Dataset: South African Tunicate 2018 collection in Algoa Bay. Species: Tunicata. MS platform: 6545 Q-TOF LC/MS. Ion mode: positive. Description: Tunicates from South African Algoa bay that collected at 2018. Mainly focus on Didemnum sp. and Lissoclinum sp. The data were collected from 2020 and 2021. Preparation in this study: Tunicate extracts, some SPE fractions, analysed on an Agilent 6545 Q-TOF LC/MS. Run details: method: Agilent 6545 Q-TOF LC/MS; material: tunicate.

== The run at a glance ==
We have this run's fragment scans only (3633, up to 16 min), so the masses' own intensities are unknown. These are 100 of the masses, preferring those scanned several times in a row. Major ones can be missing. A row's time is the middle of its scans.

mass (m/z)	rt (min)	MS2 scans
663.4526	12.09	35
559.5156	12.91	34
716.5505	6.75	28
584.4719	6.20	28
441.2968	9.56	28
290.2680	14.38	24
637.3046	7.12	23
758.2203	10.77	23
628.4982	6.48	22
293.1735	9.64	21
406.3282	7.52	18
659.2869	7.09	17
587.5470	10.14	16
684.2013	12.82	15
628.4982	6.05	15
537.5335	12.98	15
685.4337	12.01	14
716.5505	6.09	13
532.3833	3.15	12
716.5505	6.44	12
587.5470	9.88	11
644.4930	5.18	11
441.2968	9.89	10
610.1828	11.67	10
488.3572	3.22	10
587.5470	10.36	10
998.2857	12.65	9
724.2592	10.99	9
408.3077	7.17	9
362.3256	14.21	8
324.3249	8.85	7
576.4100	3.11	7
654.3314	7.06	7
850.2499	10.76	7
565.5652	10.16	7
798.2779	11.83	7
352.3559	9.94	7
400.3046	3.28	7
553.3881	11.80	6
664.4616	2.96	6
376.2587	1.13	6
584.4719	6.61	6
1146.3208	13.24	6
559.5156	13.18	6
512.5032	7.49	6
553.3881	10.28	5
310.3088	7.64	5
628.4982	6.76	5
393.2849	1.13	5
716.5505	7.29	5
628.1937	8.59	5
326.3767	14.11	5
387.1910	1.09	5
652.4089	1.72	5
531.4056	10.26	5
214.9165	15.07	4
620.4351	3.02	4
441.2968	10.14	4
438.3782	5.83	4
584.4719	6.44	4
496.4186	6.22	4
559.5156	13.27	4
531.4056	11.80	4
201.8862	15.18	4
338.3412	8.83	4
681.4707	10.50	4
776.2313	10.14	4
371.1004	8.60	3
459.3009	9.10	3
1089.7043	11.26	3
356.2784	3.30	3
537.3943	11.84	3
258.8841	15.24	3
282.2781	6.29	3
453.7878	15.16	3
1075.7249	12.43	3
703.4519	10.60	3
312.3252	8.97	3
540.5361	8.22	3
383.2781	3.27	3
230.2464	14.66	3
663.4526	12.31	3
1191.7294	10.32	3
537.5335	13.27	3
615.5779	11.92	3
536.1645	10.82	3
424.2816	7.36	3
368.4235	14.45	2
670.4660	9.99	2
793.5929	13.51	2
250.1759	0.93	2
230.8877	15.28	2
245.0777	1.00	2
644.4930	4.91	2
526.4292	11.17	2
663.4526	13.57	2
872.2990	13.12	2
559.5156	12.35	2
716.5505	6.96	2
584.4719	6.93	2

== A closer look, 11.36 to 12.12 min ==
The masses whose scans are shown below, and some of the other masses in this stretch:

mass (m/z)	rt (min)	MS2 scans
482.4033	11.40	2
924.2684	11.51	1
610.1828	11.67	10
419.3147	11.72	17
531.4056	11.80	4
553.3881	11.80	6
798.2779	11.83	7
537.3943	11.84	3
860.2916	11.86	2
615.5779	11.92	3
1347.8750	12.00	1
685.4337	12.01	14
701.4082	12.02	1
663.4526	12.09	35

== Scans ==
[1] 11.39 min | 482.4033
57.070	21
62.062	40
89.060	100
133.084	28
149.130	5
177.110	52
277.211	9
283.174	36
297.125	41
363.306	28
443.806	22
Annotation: Composition C25H56NO7+; not identified further. A better scan would help confirm this. Some main peaks are unassigned, so the spectrum may be mixed.

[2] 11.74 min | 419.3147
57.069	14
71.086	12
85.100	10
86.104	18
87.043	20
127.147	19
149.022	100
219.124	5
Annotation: Composition C26H43O4+; not identified further.

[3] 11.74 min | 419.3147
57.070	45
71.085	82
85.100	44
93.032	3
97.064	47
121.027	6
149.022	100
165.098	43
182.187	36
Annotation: Composition C26H43O4+; not identified further. A better scan would help confirm this.

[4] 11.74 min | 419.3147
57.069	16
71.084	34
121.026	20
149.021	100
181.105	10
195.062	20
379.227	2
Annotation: Composition C26H43O4+; not identified further. A better scan would help confirm this. Some main peaks are unassigned, so the spectrum may be mixed.

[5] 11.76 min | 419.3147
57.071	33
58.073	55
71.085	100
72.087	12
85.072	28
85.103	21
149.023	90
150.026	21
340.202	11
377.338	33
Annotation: Composition C26H43O4+; not identified further. A better scan would help confirm this.

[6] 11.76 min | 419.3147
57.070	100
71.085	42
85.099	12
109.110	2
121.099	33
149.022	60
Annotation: Ion C26H43O4+, likely [M+H]+ of C26H42O4; structure open. Class: Benzene and substituted derivatives. A better scan would help confirm this.
Peak formulas, by exact mass:
- 71.085: C5H11+
- 57.070: C4H9+

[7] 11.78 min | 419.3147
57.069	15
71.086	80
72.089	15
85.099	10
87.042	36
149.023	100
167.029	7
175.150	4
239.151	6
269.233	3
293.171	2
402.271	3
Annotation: Ion C26H43O4+, likely [M+H]+ of C26H42O4; structure open. A better scan would help confirm this.
Ranked candidates for C26H42O4 [M+H]+:
- Diisononyl phthalate, CC(C)CCCCCCOC(=O)c1ccccc1C(=O)OCCCCCCC(C)C 0.24
- Octyl decyl phthalate, CCCCCCCCCCOC(=O)c1ccccc1C(=O)OCCCCCCCC 0.04
- Dinonyl phthalate, CCCCCCCCCOC(=O)c1ccccc1C(=O)OCCCCCCCCC 0.04
- not listed 0.68
Peak formulas, by exact mass:
- 149.023: C8H5O3+
- 71.086: C5H11+
- 57.069: C4H9+

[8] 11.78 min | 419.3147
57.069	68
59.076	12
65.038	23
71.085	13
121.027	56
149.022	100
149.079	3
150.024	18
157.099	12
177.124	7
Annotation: Composition C26H43O4+; not identified further. Class: Benzene and substituted derivatives. A better scan would help confirm this.
Ranked candidates for C26H42O4 [M+H]+:
- Diisononyl phthalate, CC(C)CCCCCCOC(=O)c1ccccc1C(=O)OCCCCCCC(C)C 0.26
- Maxacalcitol, C=C1C(=CC=C2CCCC3(C)C2CCC3C(C)OCCC(C)(C)O)CC(O)CC1O 0.05
- not listed 0.69
Peak formulas, by exact mass:
- 149.022: C8H5O3+
- 71.085: C5H11+
- 65.038: C5H5+
- 57.069: C4H9+

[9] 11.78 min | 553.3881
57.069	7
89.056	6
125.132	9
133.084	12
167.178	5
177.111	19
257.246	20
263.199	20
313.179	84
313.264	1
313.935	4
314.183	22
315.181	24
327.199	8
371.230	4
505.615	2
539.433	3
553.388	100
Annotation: Best ion formula, uncertain: C30H58NaO5S+. A better scan would help confirm this.

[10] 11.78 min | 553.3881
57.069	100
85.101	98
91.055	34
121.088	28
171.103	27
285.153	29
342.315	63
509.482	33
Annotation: Best ion formula, uncertain: C30H58NaO5S+. A better scan would help confirm this.
Ranked candidates for C30H58O5S [M+Na]+:
- Didodecyl 3,3'-sulphinylbispropionate, CCCCCCCCCCCCOC(=O)CC[S+]([O-])CCC(=O)OCCCCCCCCCCCC 0.20
- not listed 0.80
Peak formulas, by exact mass:
- 285.153: C15H25O3S+
- 85.101: C6H13+
- 57.069: C4H9+

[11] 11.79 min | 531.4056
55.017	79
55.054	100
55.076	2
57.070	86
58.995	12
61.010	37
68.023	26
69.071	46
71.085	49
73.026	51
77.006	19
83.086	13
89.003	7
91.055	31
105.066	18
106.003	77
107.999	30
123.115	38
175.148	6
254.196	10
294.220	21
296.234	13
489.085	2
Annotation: Best ion formula, uncertain: C33H55O5+.
Peak formulas, by exact mass:
- 294.220: C18H30O3+•
- 175.148: C13H19+
- 91.055: C7H7+
- 83.086: C6H11+
- 71.085: C5H11+
- 69.071: C5H9+
- 57.070: C4H9+
- 55.054: C4H7+
- 55.017: C3H3O+

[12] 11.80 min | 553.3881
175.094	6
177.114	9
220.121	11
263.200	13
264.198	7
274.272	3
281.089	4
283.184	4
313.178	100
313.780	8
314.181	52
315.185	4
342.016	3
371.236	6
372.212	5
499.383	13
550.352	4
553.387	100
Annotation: Best ion formula, uncertain: C30H58NaO5S+. A better scan would help confirm this.

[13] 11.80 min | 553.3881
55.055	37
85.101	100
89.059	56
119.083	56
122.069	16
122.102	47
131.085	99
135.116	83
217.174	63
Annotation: Best ion formula, uncertain: C30H58NaO5S+. A better scan would help confirm this.
Ranked candidates for C30H58O5S [M+Na]+:
- Didodecyl 3,3'-sulphinylbispropionate, CCCCCCCCCCCCOC(=O)CC[S+]([O-])CCC(=O)OCCCCCCCCCCCC 0.24
- not listed 0.76
Peak formulas, by exact mass:
- 135.116: C10H15+
- 131.085: C10H11+
- 85.101: C6H13+
- 55.055: C4H7+

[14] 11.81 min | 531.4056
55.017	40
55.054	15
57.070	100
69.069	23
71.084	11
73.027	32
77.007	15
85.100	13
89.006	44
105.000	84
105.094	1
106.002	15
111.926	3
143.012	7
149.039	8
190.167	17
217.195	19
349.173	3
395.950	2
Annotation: Best ion formula, uncertain: C30H59O5S+. Class: Carboxylic acids and derivatives. A better scan would help confirm this.
Peak formulas, by exact mass:
- 217.195: C16H25+
- 105.000: C3H5O2S+
- 89.006: C3H5OS+
- 57.070: C4H9+
- 55.054: C4H7+
- 55.017: C3H3O+

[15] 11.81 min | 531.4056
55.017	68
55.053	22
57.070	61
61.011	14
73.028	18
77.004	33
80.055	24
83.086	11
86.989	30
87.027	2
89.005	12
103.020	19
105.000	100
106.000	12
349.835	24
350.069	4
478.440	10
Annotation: Ion C30H59O5S+, likely [M+H]+ of C30H58O5S; structure open.
Ranked candidates for C30H58O5S [M+H]+:
- Didodecyl 3,3'-sulphinylbispropionate, CCCCCCCCCCCCOC(=O)CC[S+]([O-])CCC(=O)OCCCCCCCCCCCC 0.08
- CCCCCCCCCCCCOC(=O)CCSCCC(=O)OCCCCCCCCCCCCO (in silico) 0.03
- not listed 0.89
Peak formulas, by exact mass:
- 105.000: C3H5O2S+
- 89.005: C3H5OS+
- 86.989: C3H3OS+
- 83.086: C6H11+
- 73.028: C3H5O2+
- 61.011: C2H5S+
- 57.070: C4H9+
- 55.017: C3H3O+

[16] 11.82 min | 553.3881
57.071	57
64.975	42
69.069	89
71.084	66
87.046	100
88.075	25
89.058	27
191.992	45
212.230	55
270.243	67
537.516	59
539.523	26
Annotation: Elutes with scan 15, and the two masses fit one molecule, C30H58O5S, as [M+H]+ there and [M+Na]+ here. The ion is then C30H58NaO5S+.

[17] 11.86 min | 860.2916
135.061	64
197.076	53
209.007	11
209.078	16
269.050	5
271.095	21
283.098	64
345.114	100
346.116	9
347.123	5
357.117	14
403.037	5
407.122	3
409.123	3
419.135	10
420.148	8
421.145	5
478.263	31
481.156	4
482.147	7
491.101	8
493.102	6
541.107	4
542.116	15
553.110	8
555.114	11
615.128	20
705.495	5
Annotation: Best ion formula, uncertain: C48H46NO14+.
Peak formulas, by exact mass:
- 615.128: C36H23O10+
- 555.114: C27H23O13+
- 553.110: C31H21O10+
- 421.145: C28H21O4+
- 419.135: C21H23O9+
- 357.117: C16H21O9+
- 283.098: C17H15O4+
- 269.050: C8H13O10+
- 209.007: C9H5O6+

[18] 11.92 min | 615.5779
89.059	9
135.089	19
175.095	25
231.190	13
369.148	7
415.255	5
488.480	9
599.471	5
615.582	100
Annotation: Best ion formula, uncertain: C37H76NO5+. The selected precursor is its M+1 isotope peak.

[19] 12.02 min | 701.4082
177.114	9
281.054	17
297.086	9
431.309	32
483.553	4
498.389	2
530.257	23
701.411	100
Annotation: Best ion formula, uncertain: C42H63KO4P+. Another ion of the same compound would help confirm this.

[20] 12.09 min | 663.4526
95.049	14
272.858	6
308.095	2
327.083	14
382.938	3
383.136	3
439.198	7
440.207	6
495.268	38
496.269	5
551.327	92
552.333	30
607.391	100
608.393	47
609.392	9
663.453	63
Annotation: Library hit: Tris(2,4-di-tert-butylphenyl)phosphate; C42H63O4P; [M+H]+; CC(C)(C)c1ccc(OP(=O)(Oc2ccc(C(C)(C)C)cc2C(C)(C)C)Oc2ccc(C(C)(C)C)cc2C(C)(C)C)c(C(C)(C)C)c1.
Peak formulas, by exact mass:
- 663.453: precursor
- 607.391: C38H56O4P+ (C4H8 lost)
- 551.327: C34H48O4P+ (C8H16 lost)
- 495.268: C30H40O4P+ (C12H24 lost)

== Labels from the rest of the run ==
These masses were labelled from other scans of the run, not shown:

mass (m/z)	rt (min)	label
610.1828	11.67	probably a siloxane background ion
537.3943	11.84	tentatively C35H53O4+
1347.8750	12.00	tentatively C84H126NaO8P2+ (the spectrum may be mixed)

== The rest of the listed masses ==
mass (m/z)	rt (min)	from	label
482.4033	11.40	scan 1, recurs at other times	probably C25H56NO7+ (the spectrum may be mixed) (perhaps background, or a peak's tail)
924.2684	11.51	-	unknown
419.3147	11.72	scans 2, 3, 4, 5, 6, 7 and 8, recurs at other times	probably C26H42O4 [M+H]+ (perhaps background, or a peak's tail)
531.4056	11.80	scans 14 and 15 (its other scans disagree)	probably C30H58O5S [M+H]+
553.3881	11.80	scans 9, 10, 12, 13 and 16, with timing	probably [M+Na]+ of the molecule that gives 531.4056 (C30H58O5S)
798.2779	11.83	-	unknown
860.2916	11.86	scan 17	tentatively C48H46NO14+
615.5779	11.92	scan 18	perhaps an isotope peak of C37H76NO5+
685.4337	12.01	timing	probably [M+Na]+ of the molecule that gives 663.4526 (putatively Tris(2,4-di-tert-butylphenyl)phosphate), usually a lab contaminant
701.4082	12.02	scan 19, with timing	probably [M+K]+ of the molecule that gives 663.4526 (putatively Tris(2,4-di-tert-butylphenyl)phosphate), usually a lab contaminant
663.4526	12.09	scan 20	putatively Tris(2,4-di-tert-butylphenyl)phosphate, C42H63O4P [M+H]+, usually a lab contaminant

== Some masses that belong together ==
- At 11.80 min, 2 masses probably come from one molecule, C30H58O5S: 531.4056 [M+H]+ and 553.3881 [M+Na]+.
- At 12.09 min, 3 masses probably come from one molecule, putatively Tris(2,4-di-tert-butylphenyl)phosphate (C42H63O4P), usually a lab contaminant: 663.4526 [M+H]+, 685.4337 [M+Na]+ and 701.4082 [M+K]+.